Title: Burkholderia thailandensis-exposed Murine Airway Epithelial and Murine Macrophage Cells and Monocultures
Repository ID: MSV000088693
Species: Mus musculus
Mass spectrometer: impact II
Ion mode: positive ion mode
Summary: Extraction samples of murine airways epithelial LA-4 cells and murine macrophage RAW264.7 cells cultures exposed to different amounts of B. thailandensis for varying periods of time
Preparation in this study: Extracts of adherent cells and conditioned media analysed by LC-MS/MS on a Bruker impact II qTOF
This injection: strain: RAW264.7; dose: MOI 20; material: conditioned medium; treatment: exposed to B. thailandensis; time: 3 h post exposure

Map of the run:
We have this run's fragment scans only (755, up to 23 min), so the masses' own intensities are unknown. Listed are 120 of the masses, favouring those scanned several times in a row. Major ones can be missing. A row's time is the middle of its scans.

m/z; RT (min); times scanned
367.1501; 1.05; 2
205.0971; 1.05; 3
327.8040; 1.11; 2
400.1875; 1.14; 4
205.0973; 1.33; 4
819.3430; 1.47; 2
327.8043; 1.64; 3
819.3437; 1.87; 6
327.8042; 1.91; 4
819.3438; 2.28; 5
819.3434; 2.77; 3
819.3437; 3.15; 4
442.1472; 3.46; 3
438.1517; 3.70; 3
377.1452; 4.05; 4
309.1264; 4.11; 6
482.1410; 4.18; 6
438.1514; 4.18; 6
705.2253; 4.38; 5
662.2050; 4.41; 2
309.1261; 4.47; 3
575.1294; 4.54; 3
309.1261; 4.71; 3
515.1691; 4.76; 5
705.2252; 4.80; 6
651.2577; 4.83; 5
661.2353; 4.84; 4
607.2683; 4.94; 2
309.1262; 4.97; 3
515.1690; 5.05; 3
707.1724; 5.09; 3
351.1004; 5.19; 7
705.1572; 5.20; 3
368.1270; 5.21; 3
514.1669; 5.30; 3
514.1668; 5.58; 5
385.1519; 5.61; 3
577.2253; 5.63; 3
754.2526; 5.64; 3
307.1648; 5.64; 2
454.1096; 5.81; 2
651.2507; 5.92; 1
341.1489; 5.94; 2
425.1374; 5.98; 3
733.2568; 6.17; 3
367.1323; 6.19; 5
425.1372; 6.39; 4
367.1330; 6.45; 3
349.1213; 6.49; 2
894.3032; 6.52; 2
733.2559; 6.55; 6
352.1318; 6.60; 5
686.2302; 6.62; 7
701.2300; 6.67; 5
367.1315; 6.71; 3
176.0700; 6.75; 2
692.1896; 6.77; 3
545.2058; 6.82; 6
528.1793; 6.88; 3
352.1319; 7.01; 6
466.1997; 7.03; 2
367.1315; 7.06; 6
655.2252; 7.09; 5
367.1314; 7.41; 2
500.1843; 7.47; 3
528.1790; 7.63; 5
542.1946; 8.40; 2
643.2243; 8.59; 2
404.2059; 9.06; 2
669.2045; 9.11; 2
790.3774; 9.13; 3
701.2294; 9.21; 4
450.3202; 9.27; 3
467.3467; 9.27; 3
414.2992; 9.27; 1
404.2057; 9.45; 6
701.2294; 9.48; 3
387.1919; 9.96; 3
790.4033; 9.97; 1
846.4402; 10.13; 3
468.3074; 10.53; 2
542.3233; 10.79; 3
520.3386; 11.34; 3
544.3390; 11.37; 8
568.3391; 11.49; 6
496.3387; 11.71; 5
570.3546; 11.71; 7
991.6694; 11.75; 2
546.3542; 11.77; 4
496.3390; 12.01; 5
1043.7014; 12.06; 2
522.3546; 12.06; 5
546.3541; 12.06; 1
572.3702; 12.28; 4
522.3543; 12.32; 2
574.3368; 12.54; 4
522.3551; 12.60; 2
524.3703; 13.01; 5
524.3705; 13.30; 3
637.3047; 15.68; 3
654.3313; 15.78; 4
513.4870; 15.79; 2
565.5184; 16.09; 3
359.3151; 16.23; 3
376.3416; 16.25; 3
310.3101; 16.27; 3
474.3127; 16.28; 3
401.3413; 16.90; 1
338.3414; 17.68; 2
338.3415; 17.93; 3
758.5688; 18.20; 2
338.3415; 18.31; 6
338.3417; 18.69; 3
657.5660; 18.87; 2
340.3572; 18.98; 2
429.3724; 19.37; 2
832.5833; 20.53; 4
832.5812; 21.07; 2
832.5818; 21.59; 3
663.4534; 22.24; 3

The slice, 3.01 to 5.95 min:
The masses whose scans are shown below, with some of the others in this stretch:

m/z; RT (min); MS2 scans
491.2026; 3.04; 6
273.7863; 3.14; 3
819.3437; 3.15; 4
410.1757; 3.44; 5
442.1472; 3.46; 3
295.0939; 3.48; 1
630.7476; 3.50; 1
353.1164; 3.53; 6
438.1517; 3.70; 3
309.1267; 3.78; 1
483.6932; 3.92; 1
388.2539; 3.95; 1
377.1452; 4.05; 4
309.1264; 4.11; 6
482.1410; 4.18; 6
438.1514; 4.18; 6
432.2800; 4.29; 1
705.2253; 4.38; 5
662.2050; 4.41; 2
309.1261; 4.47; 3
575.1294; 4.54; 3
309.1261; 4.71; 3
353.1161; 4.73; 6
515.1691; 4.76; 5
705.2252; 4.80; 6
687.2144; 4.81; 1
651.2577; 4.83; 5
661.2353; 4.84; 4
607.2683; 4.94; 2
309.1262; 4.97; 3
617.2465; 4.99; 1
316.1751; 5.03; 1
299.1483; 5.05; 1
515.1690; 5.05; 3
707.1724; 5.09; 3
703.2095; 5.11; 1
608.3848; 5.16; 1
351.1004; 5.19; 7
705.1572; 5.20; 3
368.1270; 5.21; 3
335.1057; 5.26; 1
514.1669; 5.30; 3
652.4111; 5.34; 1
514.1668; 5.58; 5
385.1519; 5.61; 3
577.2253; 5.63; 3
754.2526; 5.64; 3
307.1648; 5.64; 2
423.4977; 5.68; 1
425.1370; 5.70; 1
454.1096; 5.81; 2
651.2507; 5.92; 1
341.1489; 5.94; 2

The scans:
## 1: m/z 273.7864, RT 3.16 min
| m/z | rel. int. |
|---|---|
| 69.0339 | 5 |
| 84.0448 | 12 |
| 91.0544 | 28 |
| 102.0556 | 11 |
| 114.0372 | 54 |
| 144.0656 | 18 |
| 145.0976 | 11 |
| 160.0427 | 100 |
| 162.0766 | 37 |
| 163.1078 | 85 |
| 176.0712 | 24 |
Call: Formula: undetermined. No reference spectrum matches.

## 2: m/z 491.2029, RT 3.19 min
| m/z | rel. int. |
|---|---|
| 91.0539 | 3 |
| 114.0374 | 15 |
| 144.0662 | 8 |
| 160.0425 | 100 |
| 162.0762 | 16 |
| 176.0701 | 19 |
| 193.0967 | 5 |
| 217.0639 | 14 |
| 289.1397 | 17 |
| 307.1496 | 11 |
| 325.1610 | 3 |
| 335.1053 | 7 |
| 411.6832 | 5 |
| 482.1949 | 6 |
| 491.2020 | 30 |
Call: Tentative formulas, best first: C25H35N2O4S2+, score 0.59. Top candidate: [M+H]+ of C25H34N2O4S2. If C25H35N2O4S2+: fragment formulas: 335.1053 C16H19N2O4S+, 289.1397 C13H25N2OS2+, 193.0967 C10H13N2O2+, 176.0701 C10H10NO2+, 162.0762 C6H12NO4+, 160.0425 C6H10NO2S+, 114.0374 C5H8NS+. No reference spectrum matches.

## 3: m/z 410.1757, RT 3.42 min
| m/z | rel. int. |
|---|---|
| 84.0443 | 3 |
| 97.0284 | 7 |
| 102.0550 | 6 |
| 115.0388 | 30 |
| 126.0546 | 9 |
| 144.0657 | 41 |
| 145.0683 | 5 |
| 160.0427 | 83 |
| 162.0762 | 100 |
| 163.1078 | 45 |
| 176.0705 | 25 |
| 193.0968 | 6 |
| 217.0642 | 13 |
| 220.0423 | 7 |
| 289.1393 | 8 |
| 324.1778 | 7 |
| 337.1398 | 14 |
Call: Likely magnesium adduct ion: MgC17H31O8Na+.

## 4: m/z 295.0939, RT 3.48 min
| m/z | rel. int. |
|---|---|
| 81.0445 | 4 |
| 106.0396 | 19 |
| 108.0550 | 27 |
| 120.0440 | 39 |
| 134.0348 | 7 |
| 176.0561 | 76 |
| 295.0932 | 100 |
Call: Composition C14H11N6O2+; not identified further.
Peak assignments:
- m/z 295.0932 precursor
- m/z 176.0561 C7H6N5O+
- m/z 134.0348 C6H4N3O+
- m/z 120.0440 C7H6NO+
- m/z 108.0550 C5H6N3+
- m/z 106.0396 C5H4N3+
- m/z 81.0445 C4H5N2+

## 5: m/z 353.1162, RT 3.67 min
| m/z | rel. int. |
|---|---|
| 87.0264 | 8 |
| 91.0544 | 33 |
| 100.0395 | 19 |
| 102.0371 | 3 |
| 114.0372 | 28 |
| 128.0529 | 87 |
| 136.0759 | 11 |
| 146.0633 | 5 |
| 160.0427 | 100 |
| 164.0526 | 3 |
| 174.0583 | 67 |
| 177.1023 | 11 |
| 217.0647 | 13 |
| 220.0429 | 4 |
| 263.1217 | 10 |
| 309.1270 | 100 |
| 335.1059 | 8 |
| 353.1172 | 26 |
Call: [M+H]+ of C16H20N2O5S, probably Benzylpenicilloic acid, CC1(C)SC(C(NC(=O)Cc2ccccc2)C(=O)O)NC1C(=O)O.
Peak assignments:
- m/z 353.1172 precursor
- m/z 335.1059 C16H19N2O4S+ (loss of H2O)
- m/z 309.1270 C15H21N2O3S+ (loss of CO2)
- m/z 263.1217 C14H19N2OS+ (loss of C2H2O4)
- m/z 220.0429 C11H10NO2S+
- m/z 177.1023 C10H13N2O+
- m/z 174.0583 C7H12NO2S+
- m/z 160.0427 C6H10NO2S+
- m/z 146.0633 C6H12NOS+
- m/z 136.0759 C8H10NO+
- m/z 128.0529 C6H10NS+
- m/z 114.0372 C5H8NS+
- m/z 100.0395 C4H6NO2+
- m/z 91.0544 C7H7+ benzyl/tropylium
- m/z 87.0264 C4H7S+
Candidates for C16H20N2O5S [M+H]+, with the chance of each:
- Benzylpenicilloic acid, CC1(C)SC(C(NC(=O)Cc2ccccc2)C(=O)O)NC1C(=O)O, p=70%
- CC1(C)C(C(=O)O)N2C(=O)C(NC(=O)Cc3ccccc3)C2[SH]1O, p=7%
- none of these, p=23%

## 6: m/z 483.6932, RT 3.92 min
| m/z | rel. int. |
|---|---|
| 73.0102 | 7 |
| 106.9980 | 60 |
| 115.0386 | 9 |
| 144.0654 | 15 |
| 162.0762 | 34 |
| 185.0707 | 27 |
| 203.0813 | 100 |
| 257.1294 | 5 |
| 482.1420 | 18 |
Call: By mass alone: 144.0654 C6H10NO3+, 115.0386 C5H7O3+. Formula: undetermined. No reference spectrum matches.

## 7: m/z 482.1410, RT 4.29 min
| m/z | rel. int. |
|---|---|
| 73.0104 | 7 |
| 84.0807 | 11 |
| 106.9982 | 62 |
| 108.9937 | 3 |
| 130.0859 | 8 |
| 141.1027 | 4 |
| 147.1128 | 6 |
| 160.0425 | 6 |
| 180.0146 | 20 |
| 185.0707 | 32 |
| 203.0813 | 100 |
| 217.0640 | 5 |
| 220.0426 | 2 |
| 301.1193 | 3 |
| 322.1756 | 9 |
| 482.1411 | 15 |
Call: By mass alone: 147.1128 C6H15N2O2+, 130.0859 C6H12NO2+, 84.0807 C5H10N+. Tentative formulas, best first: C21H28N3O6S2+, score 0.29. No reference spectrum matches.

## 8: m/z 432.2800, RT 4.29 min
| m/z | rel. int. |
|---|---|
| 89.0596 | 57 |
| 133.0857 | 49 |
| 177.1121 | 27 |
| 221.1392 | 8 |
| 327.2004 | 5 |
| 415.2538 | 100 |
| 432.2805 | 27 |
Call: [M+NH4]+ of C18H38O10, probably Nonaethylene glycol, OCCOCCOCCOCCOCCOCCOCCOCCOCCO.
Peak assignments:
- m/z 432.2805 precursor
- m/z 415.2538 C18H39O10+ (loss of NH3)
- m/z 327.2004 C14H31O8+
- m/z 177.1121 C8H17O4+
- m/z 133.0857 C6H13O3+
- m/z 89.0596 C4H9O2+
Candidates for C18H38O10 [M+NH4]+, with the chance of each:
- Nonaethylene glycol, OCCOCCOCCOCCOCCOCCOCCOCCOCCO, p=86%
- none of these, p=14%

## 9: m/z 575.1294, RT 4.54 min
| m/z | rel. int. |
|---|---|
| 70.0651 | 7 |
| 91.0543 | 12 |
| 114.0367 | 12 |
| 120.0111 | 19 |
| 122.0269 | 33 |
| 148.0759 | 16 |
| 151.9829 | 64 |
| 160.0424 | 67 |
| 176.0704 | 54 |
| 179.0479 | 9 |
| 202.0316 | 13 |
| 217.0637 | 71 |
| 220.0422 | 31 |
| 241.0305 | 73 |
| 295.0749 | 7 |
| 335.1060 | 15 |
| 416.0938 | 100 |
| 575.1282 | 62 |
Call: Likely CC1(C)SC(C(NC(=O)Cc2ccccc2)C(=O)NC(CSSCC(N)C(=O)O)C(=O)O)NC1C(=O)O or a close isomer (C22H30N4O8S3, [M+H]+). Class: Carboxylic acids and derivatives.
Peak assignments:
- m/z 575.1282 precursor
- m/z 416.0938 C16H22N3O6S2+
- m/z 220.0422 C11H10NO2S+
- m/z 176.0704 C10H10NO2+
- m/z 160.0424 C6H10NO2S+
- m/z 148.0759 C9H10NO+
- m/z 122.0269 C3H8NO2S+
- m/z 120.0111 C3H6NO2S+
- m/z 114.0367 C5H8NS+
- m/z 91.0543 C7H7+
- m/z 70.0651 C4H8N+

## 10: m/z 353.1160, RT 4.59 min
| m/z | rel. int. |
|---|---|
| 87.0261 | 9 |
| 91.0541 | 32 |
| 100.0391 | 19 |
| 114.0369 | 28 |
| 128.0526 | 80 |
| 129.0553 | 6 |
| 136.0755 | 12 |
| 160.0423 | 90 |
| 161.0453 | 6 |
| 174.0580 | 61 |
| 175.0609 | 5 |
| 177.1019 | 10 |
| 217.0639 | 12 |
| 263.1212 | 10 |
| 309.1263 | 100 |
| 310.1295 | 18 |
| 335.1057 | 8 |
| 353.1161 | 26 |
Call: [M+H]+ of C16H20N2O5S, probably Benzylpenicilloic acid, CC1(C)SC(C(NC(=O)Cc2ccccc2)C(=O)O)NC1C(=O)O.
Peak assignments:
- m/z 353.1161 precursor
- m/z 335.1057 C16H19N2O4S+ (loss of H2O)
- m/z 309.1263 C15H21N2O3S+ (loss of CO2)
- m/z 263.1212 C14H19N2OS+ (loss of C2H2O4)
- m/z 217.0639 C8H13N2O3S+
- m/z 177.1019 C10H13N2O+
- m/z 174.0580 C7H12NO2S+
- m/z 160.0423 C6H10NO2S+
- m/z 136.0755 C8H10NO+
- m/z 128.0526 C6H10NS+
- m/z 114.0369 C5H8NS+
- m/z 100.0391 C4H6NO2+
- m/z 91.0541 C7H7+ benzyl/tropylium
- m/z 87.0261 C4H7S+
Candidates for C16H20N2O5S [M+H]+, with the chance of each:
- Benzylpenicilloic acid, CC1(C)SC(C(NC(=O)Cc2ccccc2)C(=O)O)NC1C(=O)O, p=70%
- CC1(C)C(C(=O)O)N2C(=O)C(NC(=O)Cc3ccccc3)C2[SH]1O, p=7%
- none of these, p=23%

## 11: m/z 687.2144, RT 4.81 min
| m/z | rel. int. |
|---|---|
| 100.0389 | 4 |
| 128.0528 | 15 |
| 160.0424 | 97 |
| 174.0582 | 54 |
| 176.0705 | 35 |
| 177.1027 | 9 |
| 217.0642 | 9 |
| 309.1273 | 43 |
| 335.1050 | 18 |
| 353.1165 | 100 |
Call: Tentatively CC1(C)SC(C(NC(=O)Cc2ccccc2)C(=O)N2C(C(NC(=O)Cc3ccccc3)C(=O)O)SC(C)(C)C2C(=O)O)NC1C(=O)O or a related isomer (C32H38N4O9S2, [M+H]+).
Peak assignments:
- m/z 177.1027 C10H13N2O+
- m/z 176.0705 C10H10NO2+
- m/z 174.0582 C7H12NO2S+
- m/z 160.0424 C6H10NO2S+
- m/z 128.0528 C6H10NS+
Candidates for C32H38N4O9S2 [M+H]+, with the chance of each:
- CC1(C)SC(C(NC(=O)Cc2ccccc2)C(=O)N2C(C(NC(=O)Cc3ccccc3)C(=O)O)SC(C)(C)C2C(=O)O)NC1C(=O)O, p=41%
- none of these, p=59%

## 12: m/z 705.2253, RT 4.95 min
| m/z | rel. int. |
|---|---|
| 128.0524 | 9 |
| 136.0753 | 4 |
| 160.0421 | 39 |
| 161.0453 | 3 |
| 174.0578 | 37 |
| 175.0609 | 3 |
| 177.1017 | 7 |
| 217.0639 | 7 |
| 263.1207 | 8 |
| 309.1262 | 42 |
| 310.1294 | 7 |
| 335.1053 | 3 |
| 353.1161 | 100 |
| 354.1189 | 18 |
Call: Tentative composition C32H41N4O10S2+.
Peak assignments:
- m/z 263.1207 C14H19N2OS+
- m/z 177.1017 C10H13N2O+
- m/z 174.0578 C7H12NO2S+
- m/z 160.0421 C6H10NO2S+
- m/z 128.0524 C6H10NS+

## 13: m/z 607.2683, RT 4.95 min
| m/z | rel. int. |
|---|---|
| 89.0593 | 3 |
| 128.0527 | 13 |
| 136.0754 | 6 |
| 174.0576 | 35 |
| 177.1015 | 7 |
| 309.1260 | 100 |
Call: By mass alone: 136.0754 C8H10NO+. Tentative formulas, best first: C30H43N2O9S+, score 0.09. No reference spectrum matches.

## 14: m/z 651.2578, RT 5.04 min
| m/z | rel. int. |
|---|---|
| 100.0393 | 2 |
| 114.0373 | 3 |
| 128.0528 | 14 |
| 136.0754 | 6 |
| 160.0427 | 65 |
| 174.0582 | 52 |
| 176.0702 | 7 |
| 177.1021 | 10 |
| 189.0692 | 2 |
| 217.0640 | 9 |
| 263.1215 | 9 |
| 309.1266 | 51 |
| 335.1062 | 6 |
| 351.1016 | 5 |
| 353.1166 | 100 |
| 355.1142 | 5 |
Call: By mass alone: 136.0754 C8H10NO+. Tentative formulas, best first: C31H43N2O11S+, score 0.28. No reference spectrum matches.

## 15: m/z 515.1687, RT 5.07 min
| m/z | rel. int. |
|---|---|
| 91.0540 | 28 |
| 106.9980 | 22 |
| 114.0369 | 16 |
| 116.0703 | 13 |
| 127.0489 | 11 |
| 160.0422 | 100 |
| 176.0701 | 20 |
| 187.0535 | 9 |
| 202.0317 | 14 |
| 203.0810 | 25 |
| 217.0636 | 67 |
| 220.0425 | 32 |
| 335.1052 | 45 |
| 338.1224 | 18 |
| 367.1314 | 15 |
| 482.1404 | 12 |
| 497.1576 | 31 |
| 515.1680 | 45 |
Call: Tentative composition C22H31N2O10S+.
Peak assignments:
- m/z 515.1680 precursor
- m/z 497.1576 C22H29N2O9S+ (loss of H2O)
- m/z 367.1314 C17H23N2O5S+
- m/z 338.1224 C16H20NO7+
- m/z 335.1052 C16H19N2O4S+
- m/z 220.0425 C11H10NO2S+
- m/z 203.0810 C11H11N2O2+
- m/z 202.0317 C11H8NOS+
- m/z 176.0701 C10H10NO2+
- m/z 160.0422 C6H10NO2S+
- m/z 116.0703 C5H10NO2+
- m/z 114.0369 C5H8NS+
- m/z 106.9980 C2H3O5+
- m/z 91.0540 C7H7+

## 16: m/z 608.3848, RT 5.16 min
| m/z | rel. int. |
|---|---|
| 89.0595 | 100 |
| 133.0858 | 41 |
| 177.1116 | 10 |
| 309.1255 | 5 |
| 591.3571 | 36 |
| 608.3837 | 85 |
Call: [M+NH4]+ of C26H54O14, probably HO-PEG13-OH, OCCOCCOCCOCCOCCOCCOCCOCCOCCOCCOCCOCCOCCO.
Peak assignments:
- m/z 608.3837 precursor
- m/z 591.3571 C26H55O14+ (loss of NH3)
- m/z 177.1116 C8H17O4+
- m/z 133.0858 C6H13O3+
- m/z 89.0595 C4H9O2+
Candidates for C26H54O14 [M+NH4]+, with the chance of each:
- HO-PEG13-OH, OCCOCCOCCOCCOCCOCCOCCOCCOCCOCCOCCOCCOCCO, p=75%
- none of these, p=25%

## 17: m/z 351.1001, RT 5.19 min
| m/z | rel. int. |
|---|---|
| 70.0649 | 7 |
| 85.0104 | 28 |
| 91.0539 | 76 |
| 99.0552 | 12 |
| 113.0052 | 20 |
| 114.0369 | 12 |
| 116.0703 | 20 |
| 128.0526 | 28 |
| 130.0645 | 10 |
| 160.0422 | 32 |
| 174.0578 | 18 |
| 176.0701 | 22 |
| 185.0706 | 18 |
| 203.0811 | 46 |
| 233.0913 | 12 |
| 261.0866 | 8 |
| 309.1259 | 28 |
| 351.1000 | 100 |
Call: C16H19N2O5S+; most likely C16H18N2O5S as [M+H]+. No structure assigned.
Peak assignments:
- m/z 351.1000 precursor
- m/z 261.0866 C13H13N2O4+ (loss of C3H6OS)
- m/z 233.0913 C12H13N2O3+
- m/z 203.0811 C11H11N2O2+
- m/z 185.0706 C11H9N2O+
- m/z 176.0701 C10H10NO2+
- m/z 174.0578 C7H12NO2S+
- m/z 160.0422 C6H10NO2S+
- m/z 130.0645 C9H8N+
- m/z 128.0526 C6H10NS+
- m/z 116.0703 C5H10NO2+
- m/z 114.0369 C5H8NS+
- m/z 113.0052 C5H5OS+
- m/z 99.0552 C4H7N2O+
- m/z 91.0539 C7H7+
- m/z 85.0104 C4H5S+
- m/z 70.0649 C4H8N+
Candidates for C16H18N2O5S [M+H]+, with the chance of each:
- CC1(C)C(C(=O)O)N2C(=O)C(NC(=O)Cc3ccccc3)C2S1=O, p=11%
- Penicillin X, CC1(C)SC2C(NC(=O)Cc3ccc(O)cc3)C(=O)N2C1C(=O)O, p=5%
- none of these, p=84%

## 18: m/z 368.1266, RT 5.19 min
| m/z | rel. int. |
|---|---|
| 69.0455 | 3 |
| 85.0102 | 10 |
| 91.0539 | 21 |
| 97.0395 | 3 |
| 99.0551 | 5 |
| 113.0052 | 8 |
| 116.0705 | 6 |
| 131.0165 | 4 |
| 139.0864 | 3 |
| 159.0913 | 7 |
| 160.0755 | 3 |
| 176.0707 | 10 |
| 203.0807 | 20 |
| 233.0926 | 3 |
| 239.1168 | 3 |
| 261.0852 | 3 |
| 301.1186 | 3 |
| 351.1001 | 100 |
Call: Appears at about the same time as scan 17, and the two masses fit one molecule, C16H18N2O5S, as [M+H]+ there and [M+NH4]+ here. That would make the ion C16H22N3O5S+.
Peak assignments:
- m/z 351.1001 C16H19N2O5S+ (loss of NH3)
- m/z 203.0807 C11H11N2O2+
- m/z 176.0707 C10H10NO2+
- m/z 159.0913 C10H11N2+
- m/z 116.0705 C5H10NO2+
- m/z 113.0052 C5H5OS+
- m/z 99.0551 C4H7N2O+
- m/z 91.0539 C7H7+
- m/z 85.0102 C4H5S+

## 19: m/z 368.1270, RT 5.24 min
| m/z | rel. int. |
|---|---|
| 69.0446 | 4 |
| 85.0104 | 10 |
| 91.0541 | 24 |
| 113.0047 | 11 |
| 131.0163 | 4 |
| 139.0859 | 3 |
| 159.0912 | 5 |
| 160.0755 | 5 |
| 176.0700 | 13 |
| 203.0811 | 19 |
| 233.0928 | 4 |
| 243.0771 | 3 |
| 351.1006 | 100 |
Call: Appears at about the same time as scan 17, and the two masses fit one molecule, C16H18N2O5S, as [M+H]+ there and [M+NH4]+ here. The ion is then C16H22N3O5S+.
Peak assignments:
- m/z 351.1006 C16H19N2O5S+ (loss of NH3)
- m/z 203.0811 C11H11N2O2+
- m/z 176.0700 C10H10NO2+
- m/z 160.0755 C10H10NO+
- m/z 159.0912 C10H11N2+
- m/z 113.0047 C5H5OS+
- m/z 91.0541 C7H7+
- m/z 85.0104 C4H5S+
- m/z 69.0446 C3H5N2+

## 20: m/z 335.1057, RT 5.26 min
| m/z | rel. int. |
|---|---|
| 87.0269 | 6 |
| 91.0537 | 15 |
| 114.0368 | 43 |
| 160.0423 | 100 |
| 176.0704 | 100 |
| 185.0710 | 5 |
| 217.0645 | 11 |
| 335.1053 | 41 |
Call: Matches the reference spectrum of Penicillin G. Formula C16H18N2O4S, ion [M+H]+, structure CC1(C)SC2C(NC(=O)Cc3ccccc3)C(=O)N2C1C(=O)O.
Peak assignments:
- m/z 335.1053 precursor
- m/z 176.0704 C10H10NO2+
- m/z 160.0423 C6H10NO2S+
- m/z 114.0368 C5H8NS+
- m/z 91.0537 C7H7+ benzyl/tropylium
- m/z 87.0269 C4H7S+

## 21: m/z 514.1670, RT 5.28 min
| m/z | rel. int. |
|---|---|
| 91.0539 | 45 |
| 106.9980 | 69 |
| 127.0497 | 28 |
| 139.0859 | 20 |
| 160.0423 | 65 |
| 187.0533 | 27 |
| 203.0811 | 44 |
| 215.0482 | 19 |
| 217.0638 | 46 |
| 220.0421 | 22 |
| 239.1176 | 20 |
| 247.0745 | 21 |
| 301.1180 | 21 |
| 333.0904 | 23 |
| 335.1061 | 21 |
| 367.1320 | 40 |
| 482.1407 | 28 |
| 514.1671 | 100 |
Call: C22H32N3O7S2+; most likely C22H31N3O7S2 as [M+H]+. No structure assigned.
Peak assignments:
- m/z 514.1671 precursor
- m/z 482.1407 C21H28N3O6S2+ (loss of CH4O)
- m/z 367.1320 C17H23N2O5S+
- m/z 335.1061 C16H19N2O4S+
- m/z 333.0904 C16H17N2O4S+
- m/z 301.1180 C16H17N2O4+
- m/z 239.1176 C15H15N2O+
- m/z 220.0421 C11H10NO2S+
- m/z 203.0811 C11H11N2O2+
- m/z 160.0423 C6H10NO2S+
- m/z 139.0859 C7H11N2O+
- m/z 127.0497 C5H7N2O2+
- m/z 91.0539 C7H7+

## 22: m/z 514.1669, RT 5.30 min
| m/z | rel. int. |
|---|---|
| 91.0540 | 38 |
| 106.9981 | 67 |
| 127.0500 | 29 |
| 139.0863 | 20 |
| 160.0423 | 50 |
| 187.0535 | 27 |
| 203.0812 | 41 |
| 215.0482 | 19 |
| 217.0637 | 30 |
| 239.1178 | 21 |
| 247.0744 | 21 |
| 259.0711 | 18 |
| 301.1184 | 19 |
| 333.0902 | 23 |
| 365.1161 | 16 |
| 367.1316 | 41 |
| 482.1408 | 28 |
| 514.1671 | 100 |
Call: C22H32N3O7S2+; most likely C22H31N3O7S2 as [M+H]+. No structure assigned.
Peak assignments:
- m/z 514.1671 precursor
- m/z 482.1408 C21H28N3O6S2+ (loss of CH4O)
- m/z 367.1316 C17H23N2O5S+
- m/z 365.1161 C17H21N2O5S+
- m/z 333.0902 C16H17N2O4S+
- m/z 301.1184 C16H17N2O4+
- m/z 259.0711 C13H11N2O4+
- m/z 239.1178 C15H15N2O+
- m/z 203.0812 C11H11N2O2+
- m/z 160.0423 C6H10NO2S+
- m/z 139.0863 C7H11N2O+
- m/z 127.0500 C5H7N2O2+
- m/z 91.0540 C7H7+

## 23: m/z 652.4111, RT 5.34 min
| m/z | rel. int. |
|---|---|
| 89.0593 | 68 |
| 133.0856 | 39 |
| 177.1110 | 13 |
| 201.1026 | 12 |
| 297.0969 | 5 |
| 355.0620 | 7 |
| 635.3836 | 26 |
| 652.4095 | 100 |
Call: [M+NH4]+ of C28H58O15; best candidate, uncertain: HO-PEG14-OH, OCCOCCOCCOCCOCCOCCOCCOCCOCCOCCOCCOCCOCCOCCO.
Peak assignments:
- m/z 652.4095 precursor
- m/z 635.3836 C28H59O15+ (loss of NH3)
- m/z 297.0969 C14H17O7+
- m/z 177.1110 C8H17O4+
- m/z 133.0856 C6H13O3+
- m/z 89.0593 C4H9O2+
Candidates for C28H58O15 [M+NH4]+, with the chance of each:
- HO-PEG14-OH, OCCOCCOCCOCCOCCOCCOCCOCCOCCOCCOCCOCCOCCOCCO, p=61%
- none of these, p=39%

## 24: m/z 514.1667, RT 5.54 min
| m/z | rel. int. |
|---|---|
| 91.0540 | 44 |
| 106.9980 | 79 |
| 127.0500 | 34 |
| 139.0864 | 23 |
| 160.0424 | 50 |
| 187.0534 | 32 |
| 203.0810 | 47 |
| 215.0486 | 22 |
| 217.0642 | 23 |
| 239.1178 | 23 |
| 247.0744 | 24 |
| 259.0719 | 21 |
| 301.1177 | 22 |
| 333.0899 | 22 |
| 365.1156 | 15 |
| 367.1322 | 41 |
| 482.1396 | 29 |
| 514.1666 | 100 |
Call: C22H32N3O7S2+; most likely C22H31N3O7S2 as [M+H]+. No structure assigned.
Peak assignments:
- m/z 514.1666 precursor
- m/z 482.1396 C21H28N3O6S2+ (loss of CH4O)
- m/z 367.1322 C17H23N2O5S+
- m/z 365.1156 C17H21N2O5S+
- m/z 333.0899 C16H17N2O4S+
- m/z 301.1177 C16H17N2O4+
- m/z 239.1178 C15H15N2O+
- m/z 203.0810 C11H11N2O2+
- m/z 160.0424 C6H10NO2S+
- m/z 139.0864 C7H11N2O+
- m/z 127.0500 C5H7N2O2+
- m/z 91.0540 C7H7+

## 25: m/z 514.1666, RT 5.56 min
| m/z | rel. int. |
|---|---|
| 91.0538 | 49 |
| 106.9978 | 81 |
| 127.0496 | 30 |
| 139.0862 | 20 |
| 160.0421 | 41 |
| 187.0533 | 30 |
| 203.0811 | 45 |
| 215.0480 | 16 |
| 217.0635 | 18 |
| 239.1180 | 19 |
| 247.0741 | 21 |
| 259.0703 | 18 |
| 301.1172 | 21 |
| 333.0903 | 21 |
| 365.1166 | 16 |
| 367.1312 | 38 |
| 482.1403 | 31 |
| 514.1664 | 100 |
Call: C22H32N3O7S2+; most likely C22H31N3O7S2 as [M+H]+. No structure assigned. Class: Carboxylic acids and derivatives.
Peak assignments:
- m/z 514.1664 precursor
- m/z 482.1403 C21H28N3O6S2+ (loss of CH4O)
- m/z 367.1312 C17H23N2O5S+
- m/z 365.1166 C17H21N2O5S+
- m/z 333.0903 C16H17N2O4S+
- m/z 301.1172 C16H17N2O4+
- m/z 259.0703 C13H11N2O4+
- m/z 203.0811 C11H11N2O2+
- m/z 160.0421 C6H10NO2S+
- m/z 139.0862 C7H11N2O+
- m/z 127.0496 C5H7N2O2+
- m/z 91.0538 C7H7+

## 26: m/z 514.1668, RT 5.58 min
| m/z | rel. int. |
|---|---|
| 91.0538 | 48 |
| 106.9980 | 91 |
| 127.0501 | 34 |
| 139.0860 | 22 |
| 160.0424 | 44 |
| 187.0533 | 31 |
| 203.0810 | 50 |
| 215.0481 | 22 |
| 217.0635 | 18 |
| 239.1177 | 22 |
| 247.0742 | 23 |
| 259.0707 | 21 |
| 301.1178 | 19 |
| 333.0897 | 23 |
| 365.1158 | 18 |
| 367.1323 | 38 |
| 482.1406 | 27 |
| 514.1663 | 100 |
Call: C22H32N3O7S2+; most likely C22H31N3O7S2 as [M+H]+. No structure assigned.
Peak assignments:
- m/z 514.1663 precursor
- m/z 482.1406 C21H28N3O6S2+ (loss of CH4O)
- m/z 367.1323 C17H23N2O5S+
- m/z 365.1158 C17H21N2O5S+
- m/z 333.0897 C16H17N2O4S+
- m/z 301.1178 C16H17N2O4+
- m/z 259.0707 C13H11N2O4+
- m/z 239.1177 C15H15N2O+
- m/z 203.0810 C11H11N2O2+
- m/z 160.0424 C6H10NO2S+
- m/z 139.0860 C7H11N2O+
- m/z 127.0501 C5H7N2O2+
- m/z 91.0538 C7H7+

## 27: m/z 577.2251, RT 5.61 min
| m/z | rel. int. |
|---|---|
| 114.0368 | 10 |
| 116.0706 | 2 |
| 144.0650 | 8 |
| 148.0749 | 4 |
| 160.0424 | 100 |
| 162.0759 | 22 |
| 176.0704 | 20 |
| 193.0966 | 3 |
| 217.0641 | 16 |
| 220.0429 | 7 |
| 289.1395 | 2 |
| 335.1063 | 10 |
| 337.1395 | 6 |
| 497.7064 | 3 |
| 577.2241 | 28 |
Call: By mass alone: 162.0759 C6H12NO4+, 144.0650 C6H10NO3+. Formula: undetermined. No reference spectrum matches.

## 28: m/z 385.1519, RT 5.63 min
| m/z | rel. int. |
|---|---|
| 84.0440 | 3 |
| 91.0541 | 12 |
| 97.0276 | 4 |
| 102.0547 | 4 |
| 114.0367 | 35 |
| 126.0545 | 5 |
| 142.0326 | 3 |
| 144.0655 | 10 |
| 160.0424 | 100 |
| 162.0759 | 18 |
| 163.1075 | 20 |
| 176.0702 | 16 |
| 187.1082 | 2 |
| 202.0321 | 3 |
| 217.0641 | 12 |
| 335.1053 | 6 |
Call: By mass alone: 163.1075 C6H15N2O3+, 162.0759 C6H12NO4+, 144.0655 C6H10NO3+, 91.0541 C7H7+. Formula: undetermined. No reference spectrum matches.

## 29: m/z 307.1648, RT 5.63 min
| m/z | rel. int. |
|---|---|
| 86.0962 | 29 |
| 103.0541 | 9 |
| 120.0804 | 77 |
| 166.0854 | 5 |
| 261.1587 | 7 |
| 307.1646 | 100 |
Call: C16H23N2O4+; most likely C16H22N2O4 as [M+H]+. No structure assigned. Class: Carboxylic acids and derivatives.
Peak assignments:
- m/z 307.1646 precursor
- m/z 261.1587 C15H21N2O2+ (loss of CH2O2)
- m/z 166.0854 C9H12NO2+
- m/z 120.0804 C8H10N+
- m/z 103.0541 C8H7+
- m/z 86.0962 C5H12N+

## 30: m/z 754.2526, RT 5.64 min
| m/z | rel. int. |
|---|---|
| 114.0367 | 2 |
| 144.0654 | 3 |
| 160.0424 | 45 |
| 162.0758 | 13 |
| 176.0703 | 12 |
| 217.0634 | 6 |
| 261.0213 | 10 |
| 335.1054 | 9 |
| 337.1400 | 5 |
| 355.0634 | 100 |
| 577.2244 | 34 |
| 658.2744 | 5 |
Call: Formula only (level 4): ion C24H53NO21PS+; adduct uncertain.
Peak assignments:
- m/z 577.2244 C22H42O15P+
- m/z 337.1400 C14H26O7P+
- m/z 261.0213 C13H9O4S+
- m/z 217.0634 C16H9O+
- m/z 176.0703 C10H10NO2+
- m/z 162.0758 C6H12NO4+
- m/z 160.0424 C6H10NO2S+

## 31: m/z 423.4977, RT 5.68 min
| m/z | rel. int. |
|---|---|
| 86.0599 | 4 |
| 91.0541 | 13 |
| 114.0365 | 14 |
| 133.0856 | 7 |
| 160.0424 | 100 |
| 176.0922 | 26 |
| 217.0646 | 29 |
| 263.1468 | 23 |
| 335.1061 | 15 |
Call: By mass alone: 133.0856 C6H13O3+, 91.0541 C7H7+. Formula: undetermined. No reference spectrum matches.

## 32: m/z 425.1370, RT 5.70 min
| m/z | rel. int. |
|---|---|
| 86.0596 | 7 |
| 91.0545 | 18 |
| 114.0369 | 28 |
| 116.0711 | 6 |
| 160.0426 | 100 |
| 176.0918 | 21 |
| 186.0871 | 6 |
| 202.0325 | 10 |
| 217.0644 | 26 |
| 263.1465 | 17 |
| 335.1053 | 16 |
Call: Tentatively Furbucillin, CC(C)CC(OC(=O)c1ccco1)C(=O)NC1C(=O)N2C1SC(C)(C)C2C(=O)O or a related isomer (C19H24N2O7S, [M+H]+). A better scan would help confirm this.
Peak assignments:
- m/z 335.1053 C16H19N2O4S+ (loss of C3H6O3)
- m/z 263.1465 C16H23OS+
- m/z 202.0325 C11H8NOS+
- m/z 176.0918 C7H14NO4+
- m/z 160.0426 C6H10NO2S+
- m/z 116.0711 C5H10NO2+
- m/z 114.0369 C5H8NS+
- m/z 91.0545 C7H7+
- m/z 86.0596 C4H8NO+

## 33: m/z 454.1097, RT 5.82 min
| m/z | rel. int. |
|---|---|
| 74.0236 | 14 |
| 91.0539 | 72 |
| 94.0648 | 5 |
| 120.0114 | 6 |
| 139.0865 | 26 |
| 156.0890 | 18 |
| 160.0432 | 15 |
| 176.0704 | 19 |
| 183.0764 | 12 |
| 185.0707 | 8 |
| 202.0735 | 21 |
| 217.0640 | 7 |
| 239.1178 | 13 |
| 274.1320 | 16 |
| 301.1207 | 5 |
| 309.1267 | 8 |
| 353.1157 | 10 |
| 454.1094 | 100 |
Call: By mass alone: 139.0865 C7H11N2O+, 94.0648 C6H8N+, 91.0539 C7H7+, 74.0236 C2H4NO2+. Often a marker: 91.0539 (benzyl or tropylium); isomers are possible. Tentative formulas, best first: C19H24N3O6S2+, score 0.40. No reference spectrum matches.

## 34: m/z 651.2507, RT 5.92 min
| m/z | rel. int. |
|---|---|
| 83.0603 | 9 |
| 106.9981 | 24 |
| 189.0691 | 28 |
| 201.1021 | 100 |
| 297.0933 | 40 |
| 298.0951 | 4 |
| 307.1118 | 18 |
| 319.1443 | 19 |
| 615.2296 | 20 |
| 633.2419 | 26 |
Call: Losses from the precursor: 2 H2O to 615.2296. Tentative formulas, best first: C32H38F3N2O9+, score 0.85; C30H43N4O8S2+, score 0.13. Top candidate: [M+H]+ of C32H37F3N2O9. If C32H38F3N2O9+: fragments: 633.2419 C32H36F3N2O8+, 615.2296 C32H34F3N2O7+, 189.0691 C15H9+, 106.9981 C2H3O5+, 83.0603 C4H7N2+. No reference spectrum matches.

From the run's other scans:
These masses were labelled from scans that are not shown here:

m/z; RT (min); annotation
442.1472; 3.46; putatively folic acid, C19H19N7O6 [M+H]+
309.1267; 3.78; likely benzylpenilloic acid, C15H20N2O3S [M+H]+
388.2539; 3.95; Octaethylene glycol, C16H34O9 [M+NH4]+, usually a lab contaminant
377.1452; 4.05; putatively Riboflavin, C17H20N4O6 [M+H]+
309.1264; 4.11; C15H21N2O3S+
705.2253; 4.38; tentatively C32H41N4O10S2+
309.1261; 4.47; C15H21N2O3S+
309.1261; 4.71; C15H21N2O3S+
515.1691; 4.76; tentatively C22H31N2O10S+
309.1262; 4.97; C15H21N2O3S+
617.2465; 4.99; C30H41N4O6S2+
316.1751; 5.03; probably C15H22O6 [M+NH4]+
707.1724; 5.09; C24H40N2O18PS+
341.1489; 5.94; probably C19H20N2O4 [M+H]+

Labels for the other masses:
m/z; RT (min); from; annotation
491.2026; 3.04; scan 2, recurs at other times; unlabelled (perhaps background, or a peak's tail)
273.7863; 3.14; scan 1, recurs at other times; unlabelled (perhaps background, or a peak's tail)
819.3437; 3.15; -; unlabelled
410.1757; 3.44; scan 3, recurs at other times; probably a magnesium adduct ion (perhaps background, or a peak's tail)
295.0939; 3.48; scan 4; C14H11N6O2+
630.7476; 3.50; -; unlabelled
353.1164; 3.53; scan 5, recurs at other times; likely Benzylpenicilloic acid, C16H20N2O5S [M+H]+ (perhaps background, or a peak's tail)
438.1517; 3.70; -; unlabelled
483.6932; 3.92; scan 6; unlabelled
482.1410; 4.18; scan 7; unlabelled
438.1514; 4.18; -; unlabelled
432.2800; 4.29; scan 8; likely Nonaethylene glycol, C18H38O10 [M+NH4]+, usually a lab contaminant
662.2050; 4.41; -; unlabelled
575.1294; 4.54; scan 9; likely CC1(C)SC(C(NC(=O)Cc2ccccc2)C(=O)NC(CSSCC(N)C(=O)O)C(=O)O)NC1C(=O)O or an isomer, C22H30N4O8S3 [M+H]+
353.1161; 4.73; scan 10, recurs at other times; likely Benzylpenicilloic acid, C16H20N2O5S [M+H]+ (perhaps background, or a peak's tail)
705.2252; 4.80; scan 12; tentatively C32H41N4O10S2+
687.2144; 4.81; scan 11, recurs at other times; tentatively CC1(C)SC(C(NC(=O)Cc2ccccc2)C(=O)N2C(C(NC(=O)Cc3ccccc3)C(=O)O)SC(C)(C)C2C(=O)O)NC1C(=O)O or an isomer, C32H38N4O9S2 [M+H]+ (perhaps background, or a peak's tail)
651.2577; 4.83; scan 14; unlabelled
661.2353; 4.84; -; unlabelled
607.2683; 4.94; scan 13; unlabelled
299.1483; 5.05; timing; probably [M+H]+ of the molecule that gives 316.1751 (C15H22O6)
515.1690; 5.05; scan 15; tentatively C22H31N2O10S+
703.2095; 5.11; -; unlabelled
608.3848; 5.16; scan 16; likely HO-PEG13-OH, C26H54O14 [M+NH4]+, usually a lab contaminant
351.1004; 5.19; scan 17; probably C16H18N2O5S [M+H]+
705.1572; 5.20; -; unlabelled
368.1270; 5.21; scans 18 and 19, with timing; probably [M+NH4]+ of the molecule that gives 351.1004 (C16H18N2O5S)
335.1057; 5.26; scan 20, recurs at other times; putatively Penicillin G, C16H18N2O4S [M+H]+ (perhaps background, or a peak's tail)
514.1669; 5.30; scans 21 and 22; probably C22H31N3O7S2 [M+H]+
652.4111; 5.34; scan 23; tentatively HO-PEG14-OH, C28H58O15 [M+NH4]+, usually a lab contaminant
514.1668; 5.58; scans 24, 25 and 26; probably C22H31N3O7S2 [M+H]+
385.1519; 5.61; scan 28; unlabelled
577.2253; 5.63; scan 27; unlabelled
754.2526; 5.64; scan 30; C24H53NO21PS+
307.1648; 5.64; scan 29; probably C16H22N2O4 [M+H]+
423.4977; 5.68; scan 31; unlabelled
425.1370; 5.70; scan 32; tentatively Furbucillin or an isomer, C19H24N2O7S [M+H]+
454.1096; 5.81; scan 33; unlabelled
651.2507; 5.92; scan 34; unlabelled

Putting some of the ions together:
- At 5.03 min, 2 masses probably come from one molecule, C15H22O6: 316.1751 [M+NH4]+ and 299.1483 [M+H]+.
- At 5.19 min, 2 masses probably come from one molecule, C16H18N2O5S: 351.1004 [M+H]+ and 368.1270 [M+NH4]+.